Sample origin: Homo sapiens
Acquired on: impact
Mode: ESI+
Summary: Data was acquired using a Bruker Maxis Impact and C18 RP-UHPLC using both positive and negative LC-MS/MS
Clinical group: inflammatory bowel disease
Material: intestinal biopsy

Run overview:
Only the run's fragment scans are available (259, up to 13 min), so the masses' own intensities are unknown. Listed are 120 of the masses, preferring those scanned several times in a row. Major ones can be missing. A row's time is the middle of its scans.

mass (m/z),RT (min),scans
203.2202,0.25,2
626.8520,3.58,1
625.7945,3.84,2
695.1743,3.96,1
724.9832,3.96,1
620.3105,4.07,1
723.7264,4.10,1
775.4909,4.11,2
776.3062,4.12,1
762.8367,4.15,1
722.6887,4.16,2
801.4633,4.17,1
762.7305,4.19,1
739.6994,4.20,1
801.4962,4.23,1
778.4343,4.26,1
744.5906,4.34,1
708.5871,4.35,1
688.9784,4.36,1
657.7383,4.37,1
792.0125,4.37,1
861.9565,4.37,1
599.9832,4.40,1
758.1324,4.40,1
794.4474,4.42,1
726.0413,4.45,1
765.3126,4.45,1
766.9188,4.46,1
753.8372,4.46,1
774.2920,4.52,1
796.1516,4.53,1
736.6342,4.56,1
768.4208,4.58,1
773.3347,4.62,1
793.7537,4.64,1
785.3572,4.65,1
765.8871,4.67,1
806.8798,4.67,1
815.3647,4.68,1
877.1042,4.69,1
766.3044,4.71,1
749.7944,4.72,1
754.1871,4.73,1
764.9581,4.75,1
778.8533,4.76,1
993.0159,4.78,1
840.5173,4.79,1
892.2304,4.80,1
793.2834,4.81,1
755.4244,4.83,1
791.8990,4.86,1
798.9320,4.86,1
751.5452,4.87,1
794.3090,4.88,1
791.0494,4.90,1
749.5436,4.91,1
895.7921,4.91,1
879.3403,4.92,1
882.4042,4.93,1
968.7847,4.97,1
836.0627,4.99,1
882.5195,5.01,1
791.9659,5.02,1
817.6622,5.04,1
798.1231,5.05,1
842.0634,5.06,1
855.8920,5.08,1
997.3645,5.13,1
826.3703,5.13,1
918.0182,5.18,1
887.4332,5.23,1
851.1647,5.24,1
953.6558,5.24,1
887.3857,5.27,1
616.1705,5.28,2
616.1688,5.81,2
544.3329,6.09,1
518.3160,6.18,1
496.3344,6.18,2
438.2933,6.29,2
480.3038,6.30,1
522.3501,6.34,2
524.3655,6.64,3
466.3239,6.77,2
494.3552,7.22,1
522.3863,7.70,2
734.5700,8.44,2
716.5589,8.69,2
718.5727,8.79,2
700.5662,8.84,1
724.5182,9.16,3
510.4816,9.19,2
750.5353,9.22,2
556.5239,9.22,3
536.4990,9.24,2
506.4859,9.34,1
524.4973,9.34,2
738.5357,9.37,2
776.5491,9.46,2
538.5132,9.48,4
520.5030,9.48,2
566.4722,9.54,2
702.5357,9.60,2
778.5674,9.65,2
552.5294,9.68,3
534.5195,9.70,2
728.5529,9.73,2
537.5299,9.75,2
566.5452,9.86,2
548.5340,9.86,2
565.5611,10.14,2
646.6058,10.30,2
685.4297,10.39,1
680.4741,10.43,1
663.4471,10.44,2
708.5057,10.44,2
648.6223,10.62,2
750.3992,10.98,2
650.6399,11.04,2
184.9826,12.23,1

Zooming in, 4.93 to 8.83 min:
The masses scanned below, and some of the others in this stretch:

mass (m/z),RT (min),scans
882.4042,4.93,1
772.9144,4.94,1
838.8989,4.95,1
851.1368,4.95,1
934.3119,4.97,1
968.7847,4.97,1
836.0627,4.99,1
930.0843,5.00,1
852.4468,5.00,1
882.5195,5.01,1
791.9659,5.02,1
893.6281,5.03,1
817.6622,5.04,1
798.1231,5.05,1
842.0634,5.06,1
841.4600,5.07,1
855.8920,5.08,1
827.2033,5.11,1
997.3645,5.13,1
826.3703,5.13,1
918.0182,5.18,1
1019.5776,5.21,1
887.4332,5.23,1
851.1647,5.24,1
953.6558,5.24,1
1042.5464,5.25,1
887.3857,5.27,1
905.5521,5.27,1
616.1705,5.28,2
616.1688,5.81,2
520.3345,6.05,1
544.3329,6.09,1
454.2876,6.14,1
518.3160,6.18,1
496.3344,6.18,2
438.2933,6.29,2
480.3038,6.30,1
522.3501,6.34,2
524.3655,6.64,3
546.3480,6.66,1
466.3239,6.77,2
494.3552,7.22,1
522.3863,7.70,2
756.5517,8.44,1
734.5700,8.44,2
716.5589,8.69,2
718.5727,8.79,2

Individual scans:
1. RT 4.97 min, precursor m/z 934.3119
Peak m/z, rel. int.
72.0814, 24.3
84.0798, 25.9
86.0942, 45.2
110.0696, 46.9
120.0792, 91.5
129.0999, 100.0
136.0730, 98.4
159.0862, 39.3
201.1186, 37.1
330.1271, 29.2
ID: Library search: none. Formula: undetermined. Small ions: 84.0798 C5H10N+, 72.0814 C4H10N+.

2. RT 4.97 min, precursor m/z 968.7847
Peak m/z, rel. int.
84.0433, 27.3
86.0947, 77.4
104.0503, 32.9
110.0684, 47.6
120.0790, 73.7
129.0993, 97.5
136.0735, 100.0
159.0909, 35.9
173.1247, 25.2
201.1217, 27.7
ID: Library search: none. Formula: undetermined. Small ions: 86.0947 C5H12N+.

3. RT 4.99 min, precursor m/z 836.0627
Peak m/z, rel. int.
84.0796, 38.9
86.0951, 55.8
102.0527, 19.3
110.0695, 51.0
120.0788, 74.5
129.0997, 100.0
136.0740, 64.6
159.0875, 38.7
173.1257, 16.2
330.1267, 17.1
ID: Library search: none. Formula: undetermined. Small ions: 86.0951 C5H12N+, 84.0796 C5H10N+.

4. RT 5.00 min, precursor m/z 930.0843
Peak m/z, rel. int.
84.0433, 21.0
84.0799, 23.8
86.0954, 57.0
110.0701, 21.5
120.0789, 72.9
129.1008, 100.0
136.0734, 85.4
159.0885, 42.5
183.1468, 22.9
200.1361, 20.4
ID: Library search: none. Formula: undetermined. Small ions: 86.0954 C5H12N+, 84.0799 C5H10N+.

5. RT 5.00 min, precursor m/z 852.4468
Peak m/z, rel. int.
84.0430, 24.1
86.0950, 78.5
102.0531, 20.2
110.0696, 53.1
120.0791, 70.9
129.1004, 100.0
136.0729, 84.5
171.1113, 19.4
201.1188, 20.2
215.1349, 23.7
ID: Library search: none. Formula: undetermined. Small ions: 102.0531 C4H8NO2+, 86.0950 C5H12N+.

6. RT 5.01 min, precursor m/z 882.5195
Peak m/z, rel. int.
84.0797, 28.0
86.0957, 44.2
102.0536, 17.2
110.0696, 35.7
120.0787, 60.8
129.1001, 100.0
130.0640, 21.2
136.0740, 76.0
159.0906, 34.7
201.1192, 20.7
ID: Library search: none. Formula: undetermined. Small ions: 102.0536 C4H8NO2+, 86.0957 C5H12N+, 84.0797 C5H10N+.

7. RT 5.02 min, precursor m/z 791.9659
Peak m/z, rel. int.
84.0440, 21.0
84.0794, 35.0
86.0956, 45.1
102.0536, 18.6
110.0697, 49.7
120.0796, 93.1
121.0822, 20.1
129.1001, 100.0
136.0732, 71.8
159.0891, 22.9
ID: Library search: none. Formula: undetermined. Small ions: 102.0536 C4H8NO2+, 86.0956 C5H12N+, 84.0794 C5H10N+.

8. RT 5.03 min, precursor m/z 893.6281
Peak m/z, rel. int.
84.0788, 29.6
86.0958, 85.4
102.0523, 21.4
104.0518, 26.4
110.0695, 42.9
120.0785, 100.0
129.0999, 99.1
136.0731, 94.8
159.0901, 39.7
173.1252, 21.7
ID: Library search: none. Formula: undetermined. Small ions: 86.0958 C5H12N+, 84.0788 C5H10N+.

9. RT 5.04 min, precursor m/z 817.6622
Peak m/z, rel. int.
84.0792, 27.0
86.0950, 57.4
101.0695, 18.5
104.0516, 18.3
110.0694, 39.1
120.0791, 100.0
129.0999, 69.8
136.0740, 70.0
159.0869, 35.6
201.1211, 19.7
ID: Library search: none. Formula: undetermined. Small ions: 101.0695 C4H9N2O+, 86.0950 C5H12N+, 84.0792 C5H10N+.

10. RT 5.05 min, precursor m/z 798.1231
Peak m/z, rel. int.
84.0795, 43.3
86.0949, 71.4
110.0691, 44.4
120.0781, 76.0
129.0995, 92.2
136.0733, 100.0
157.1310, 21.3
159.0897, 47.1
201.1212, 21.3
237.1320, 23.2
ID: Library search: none. Formula: undetermined. Small ions: 86.0949 C5H12N+, 84.0795 C5H10N+.

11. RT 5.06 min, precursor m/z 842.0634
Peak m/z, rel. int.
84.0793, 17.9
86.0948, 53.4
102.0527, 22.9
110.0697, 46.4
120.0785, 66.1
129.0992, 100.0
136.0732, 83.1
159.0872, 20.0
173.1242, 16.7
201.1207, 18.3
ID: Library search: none. Formula: undetermined. Small ions: 86.0948 C5H12N+, 84.0793 C5H10N+.

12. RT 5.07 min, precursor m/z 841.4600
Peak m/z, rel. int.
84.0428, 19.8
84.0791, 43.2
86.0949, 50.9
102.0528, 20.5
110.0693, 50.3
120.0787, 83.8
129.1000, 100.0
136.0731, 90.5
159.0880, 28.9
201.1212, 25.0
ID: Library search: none. Formula: undetermined. Small ions: 102.0528 C4H8NO2+, 86.0949 C5H12N+, 84.0791 C5H10N+.

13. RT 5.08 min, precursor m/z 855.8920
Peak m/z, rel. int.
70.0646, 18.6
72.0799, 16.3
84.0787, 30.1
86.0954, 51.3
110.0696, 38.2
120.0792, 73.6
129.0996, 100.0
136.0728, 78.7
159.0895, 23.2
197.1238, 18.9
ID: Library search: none. Formula: undetermined. Small ions: 86.0954 C5H12N+, 72.0799 C4H10N+, 70.0646 C4H8N+.

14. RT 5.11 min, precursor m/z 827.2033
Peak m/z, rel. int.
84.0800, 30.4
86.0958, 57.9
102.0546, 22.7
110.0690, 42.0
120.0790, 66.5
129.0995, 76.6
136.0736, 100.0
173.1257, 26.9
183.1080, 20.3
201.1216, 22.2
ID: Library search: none. Formula: undetermined. Small ions: 102.0546 C4H8NO2+, 86.0958 C5H12N+, 84.0800 C5H10N+.

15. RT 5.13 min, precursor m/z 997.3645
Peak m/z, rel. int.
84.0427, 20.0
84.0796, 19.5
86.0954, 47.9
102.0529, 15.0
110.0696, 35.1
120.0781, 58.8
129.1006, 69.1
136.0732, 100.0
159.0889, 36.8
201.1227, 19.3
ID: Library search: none. Formula: undetermined. Small ions: 102.0529 C4H8NO2+, 86.0954 C5H12N+, 84.0796 C5H10N+.

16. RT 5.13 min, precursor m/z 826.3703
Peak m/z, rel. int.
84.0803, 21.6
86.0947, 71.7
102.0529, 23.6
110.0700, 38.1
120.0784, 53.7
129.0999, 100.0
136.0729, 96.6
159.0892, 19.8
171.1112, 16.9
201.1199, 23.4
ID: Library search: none. Formula: undetermined. Small ions: 102.0529 C4H8NO2+, 86.0947 C5H12N+, 84.0803 C5H10N+.

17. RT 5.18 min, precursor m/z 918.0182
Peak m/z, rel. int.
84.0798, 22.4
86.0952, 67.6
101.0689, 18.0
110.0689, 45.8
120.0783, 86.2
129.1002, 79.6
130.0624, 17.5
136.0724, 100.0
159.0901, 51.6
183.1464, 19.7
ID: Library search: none. Formula: undetermined. Small ions: 101.0689 C4H9N2O+, 86.0952 C5H12N+, 84.0798 C5H10N+.

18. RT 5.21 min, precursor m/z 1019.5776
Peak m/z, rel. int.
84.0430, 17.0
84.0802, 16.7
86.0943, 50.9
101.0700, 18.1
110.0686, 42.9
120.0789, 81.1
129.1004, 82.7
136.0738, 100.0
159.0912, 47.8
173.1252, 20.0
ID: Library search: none. Formula: undetermined. Small ions: 101.0700 C4H9N2O+, 84.0802 C5H10N+.

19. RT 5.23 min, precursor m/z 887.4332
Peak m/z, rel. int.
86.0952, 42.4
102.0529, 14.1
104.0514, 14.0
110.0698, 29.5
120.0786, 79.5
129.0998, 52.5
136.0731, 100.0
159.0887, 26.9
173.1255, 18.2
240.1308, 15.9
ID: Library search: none. Formula: undetermined. Small ions: 102.0529 C4H8NO2+, 86.0952 C5H12N+.

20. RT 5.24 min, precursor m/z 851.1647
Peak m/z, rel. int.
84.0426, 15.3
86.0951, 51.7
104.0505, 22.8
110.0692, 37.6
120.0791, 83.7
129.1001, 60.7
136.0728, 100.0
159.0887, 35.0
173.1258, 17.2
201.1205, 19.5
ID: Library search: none. Formula: undetermined. Small ions: 86.0951 C5H12N+.

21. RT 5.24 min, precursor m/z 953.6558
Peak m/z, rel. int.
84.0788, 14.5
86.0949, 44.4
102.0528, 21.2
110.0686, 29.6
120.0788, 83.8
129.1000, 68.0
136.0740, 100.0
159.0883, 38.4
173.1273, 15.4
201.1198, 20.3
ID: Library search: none. Formula: undetermined. Small ions: 86.0949 C5H12N+, 84.0788 C5H10N+.

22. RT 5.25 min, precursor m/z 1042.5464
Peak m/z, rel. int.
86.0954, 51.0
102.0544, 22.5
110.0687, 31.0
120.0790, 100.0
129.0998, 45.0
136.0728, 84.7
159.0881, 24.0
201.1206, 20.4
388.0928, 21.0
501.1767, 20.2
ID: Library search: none. Formula: undetermined. Small ions: 102.0544 C4H8NO2+, 86.0954 C5H12N+.

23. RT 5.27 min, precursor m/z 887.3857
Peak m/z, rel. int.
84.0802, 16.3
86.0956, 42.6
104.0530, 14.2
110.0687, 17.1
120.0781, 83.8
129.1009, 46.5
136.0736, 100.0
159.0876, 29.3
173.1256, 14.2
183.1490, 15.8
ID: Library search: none. Formula: undetermined. Small ions: 86.0956 C5H12N+, 84.0802 C5H10N+.

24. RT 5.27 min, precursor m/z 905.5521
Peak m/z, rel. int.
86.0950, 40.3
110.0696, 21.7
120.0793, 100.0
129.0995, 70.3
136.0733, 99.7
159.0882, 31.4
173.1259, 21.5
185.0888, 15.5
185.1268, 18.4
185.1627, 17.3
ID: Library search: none. Formula: undetermined. Small ions: 86.0950 C5H12N+.

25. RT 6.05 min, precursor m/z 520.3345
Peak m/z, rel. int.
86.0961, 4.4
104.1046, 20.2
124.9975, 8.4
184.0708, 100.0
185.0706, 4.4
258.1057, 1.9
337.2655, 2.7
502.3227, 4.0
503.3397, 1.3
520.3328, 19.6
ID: Tentatively the lipid LPC 18:2 (C26H50NO7P, [M+H]+).

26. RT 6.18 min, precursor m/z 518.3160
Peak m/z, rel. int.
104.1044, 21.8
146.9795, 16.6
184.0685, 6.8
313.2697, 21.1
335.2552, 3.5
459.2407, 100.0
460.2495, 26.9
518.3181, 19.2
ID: Ion formula C24H50NNaO7P+; adduct and structure open. This scan alone may not settle the call. Some main peaks are unassigned, so the spectrum may be mixed.

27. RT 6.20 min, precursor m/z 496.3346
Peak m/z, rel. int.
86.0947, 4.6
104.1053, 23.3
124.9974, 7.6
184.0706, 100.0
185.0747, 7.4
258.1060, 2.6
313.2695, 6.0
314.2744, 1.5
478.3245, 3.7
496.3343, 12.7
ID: Ion formula C24H51NO7P+; adduct and structure open.

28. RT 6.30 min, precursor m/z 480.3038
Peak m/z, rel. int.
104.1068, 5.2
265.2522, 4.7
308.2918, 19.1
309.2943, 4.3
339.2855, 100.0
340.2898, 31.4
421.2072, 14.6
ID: Tentatively the lipid LPE 18:1 (C23H46NO7P, [M+H]+). This scan alone may not settle the call.

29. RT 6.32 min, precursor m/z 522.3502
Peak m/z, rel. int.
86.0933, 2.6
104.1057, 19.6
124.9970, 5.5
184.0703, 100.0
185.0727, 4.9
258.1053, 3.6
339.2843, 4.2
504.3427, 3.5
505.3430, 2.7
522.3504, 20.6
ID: Ion formula C26H53NO7P+; adduct and structure open. This scan alone may not settle the call.

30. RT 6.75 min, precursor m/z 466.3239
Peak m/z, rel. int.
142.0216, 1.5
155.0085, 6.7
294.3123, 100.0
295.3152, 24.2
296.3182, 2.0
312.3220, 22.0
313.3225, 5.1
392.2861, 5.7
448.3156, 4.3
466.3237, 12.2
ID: C23H49NO6P+; most likely C23H48NO6P as [M+H]+. No structure assigned.
Candidates for C23H48NO6P [M+H]+, with the chance of each: CCCCCCCCC=CCCCCCCCCNCCOP(=O)(O)OCC(O)CO (in silico): 0.09; something else: 0.91

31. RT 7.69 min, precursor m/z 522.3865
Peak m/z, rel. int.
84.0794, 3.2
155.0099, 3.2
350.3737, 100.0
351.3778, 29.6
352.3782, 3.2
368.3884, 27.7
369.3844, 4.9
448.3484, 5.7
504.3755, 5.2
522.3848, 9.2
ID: Tentatively the lipid LPE O-22:1 (C27H56NO6P, [M+H]+).

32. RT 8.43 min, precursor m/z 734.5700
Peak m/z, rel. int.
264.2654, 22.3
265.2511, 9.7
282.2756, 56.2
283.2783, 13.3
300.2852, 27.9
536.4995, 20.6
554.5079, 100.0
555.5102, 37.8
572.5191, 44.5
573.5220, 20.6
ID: Tentative composition C40H80NO10+. This scan alone may not settle the call.

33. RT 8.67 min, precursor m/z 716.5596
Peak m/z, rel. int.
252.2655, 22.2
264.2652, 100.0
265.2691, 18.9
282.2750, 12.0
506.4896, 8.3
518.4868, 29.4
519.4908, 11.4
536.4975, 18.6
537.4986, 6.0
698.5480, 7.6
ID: Likely the lipid HexCer 34:1;O3 (C40H77NO9, [M+H]+).

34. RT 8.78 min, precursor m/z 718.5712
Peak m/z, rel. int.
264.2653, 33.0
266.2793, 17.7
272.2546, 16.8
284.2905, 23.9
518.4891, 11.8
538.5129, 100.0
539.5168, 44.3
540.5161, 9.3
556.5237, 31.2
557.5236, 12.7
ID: Likely the lipid HexCer 34:0;O3 (C40H79NO9, [M+H]+).

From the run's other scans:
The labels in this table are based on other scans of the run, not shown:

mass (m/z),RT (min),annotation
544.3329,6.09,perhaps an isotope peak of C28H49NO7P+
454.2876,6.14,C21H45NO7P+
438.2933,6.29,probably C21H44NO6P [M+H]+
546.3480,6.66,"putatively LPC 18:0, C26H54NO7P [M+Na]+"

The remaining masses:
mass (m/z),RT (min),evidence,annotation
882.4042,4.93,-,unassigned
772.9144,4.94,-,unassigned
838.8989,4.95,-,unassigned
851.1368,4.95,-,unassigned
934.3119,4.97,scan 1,unassigned
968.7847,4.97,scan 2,unassigned
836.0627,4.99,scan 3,unassigned
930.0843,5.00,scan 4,unassigned
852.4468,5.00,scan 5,unassigned
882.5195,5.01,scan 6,unassigned
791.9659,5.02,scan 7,unassigned
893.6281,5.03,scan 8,unassigned
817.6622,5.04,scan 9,unassigned
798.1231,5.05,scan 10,unassigned
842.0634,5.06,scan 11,unassigned
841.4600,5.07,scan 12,unassigned
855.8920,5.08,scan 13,unassigned
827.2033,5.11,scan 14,unassigned
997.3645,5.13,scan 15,unassigned
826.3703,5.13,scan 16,unassigned
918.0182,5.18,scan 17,unassigned
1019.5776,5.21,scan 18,unassigned
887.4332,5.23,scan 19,unassigned
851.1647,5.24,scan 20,unassigned
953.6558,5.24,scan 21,unassigned
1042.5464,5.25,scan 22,unassigned
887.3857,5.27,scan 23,unassigned
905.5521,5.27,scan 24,unassigned
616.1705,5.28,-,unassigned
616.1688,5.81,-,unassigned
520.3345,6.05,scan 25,"tentatively LPC 18:2, C26H50NO7P [M+H]+"
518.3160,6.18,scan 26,probably C24H50NNaO7P+ (the spectrum may be mixed)
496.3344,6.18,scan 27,C24H51NO7P+
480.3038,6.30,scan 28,"tentatively LPE 18:1, C23H46NO7P [M+H]+"
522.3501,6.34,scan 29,probably C26H53NO7P+
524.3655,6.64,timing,probably [M+H]+ of the molecule that gives 546.3480 (putatively LPC 18:0)
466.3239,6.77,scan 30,probably C23H48NO6P [M+H]+
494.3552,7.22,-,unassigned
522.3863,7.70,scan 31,"tentatively LPE O-22:1, C27H56NO6P [M+H]+"
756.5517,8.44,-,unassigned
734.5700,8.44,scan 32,tentatively C40H80NO10+
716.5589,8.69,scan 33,"likely HexCer 34:1;O3, C40H77NO9 [M+H]+"
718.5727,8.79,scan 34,"likely HexCer 34:0;O3, C40H79NO9 [M+H]+"

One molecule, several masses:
- At 6.66 min, 2 masses probably come from one molecule, putatively LPC 18:0 (C26H54NO7P): 546.3480 [M+Na]+ and 524.3655 [M+H]+.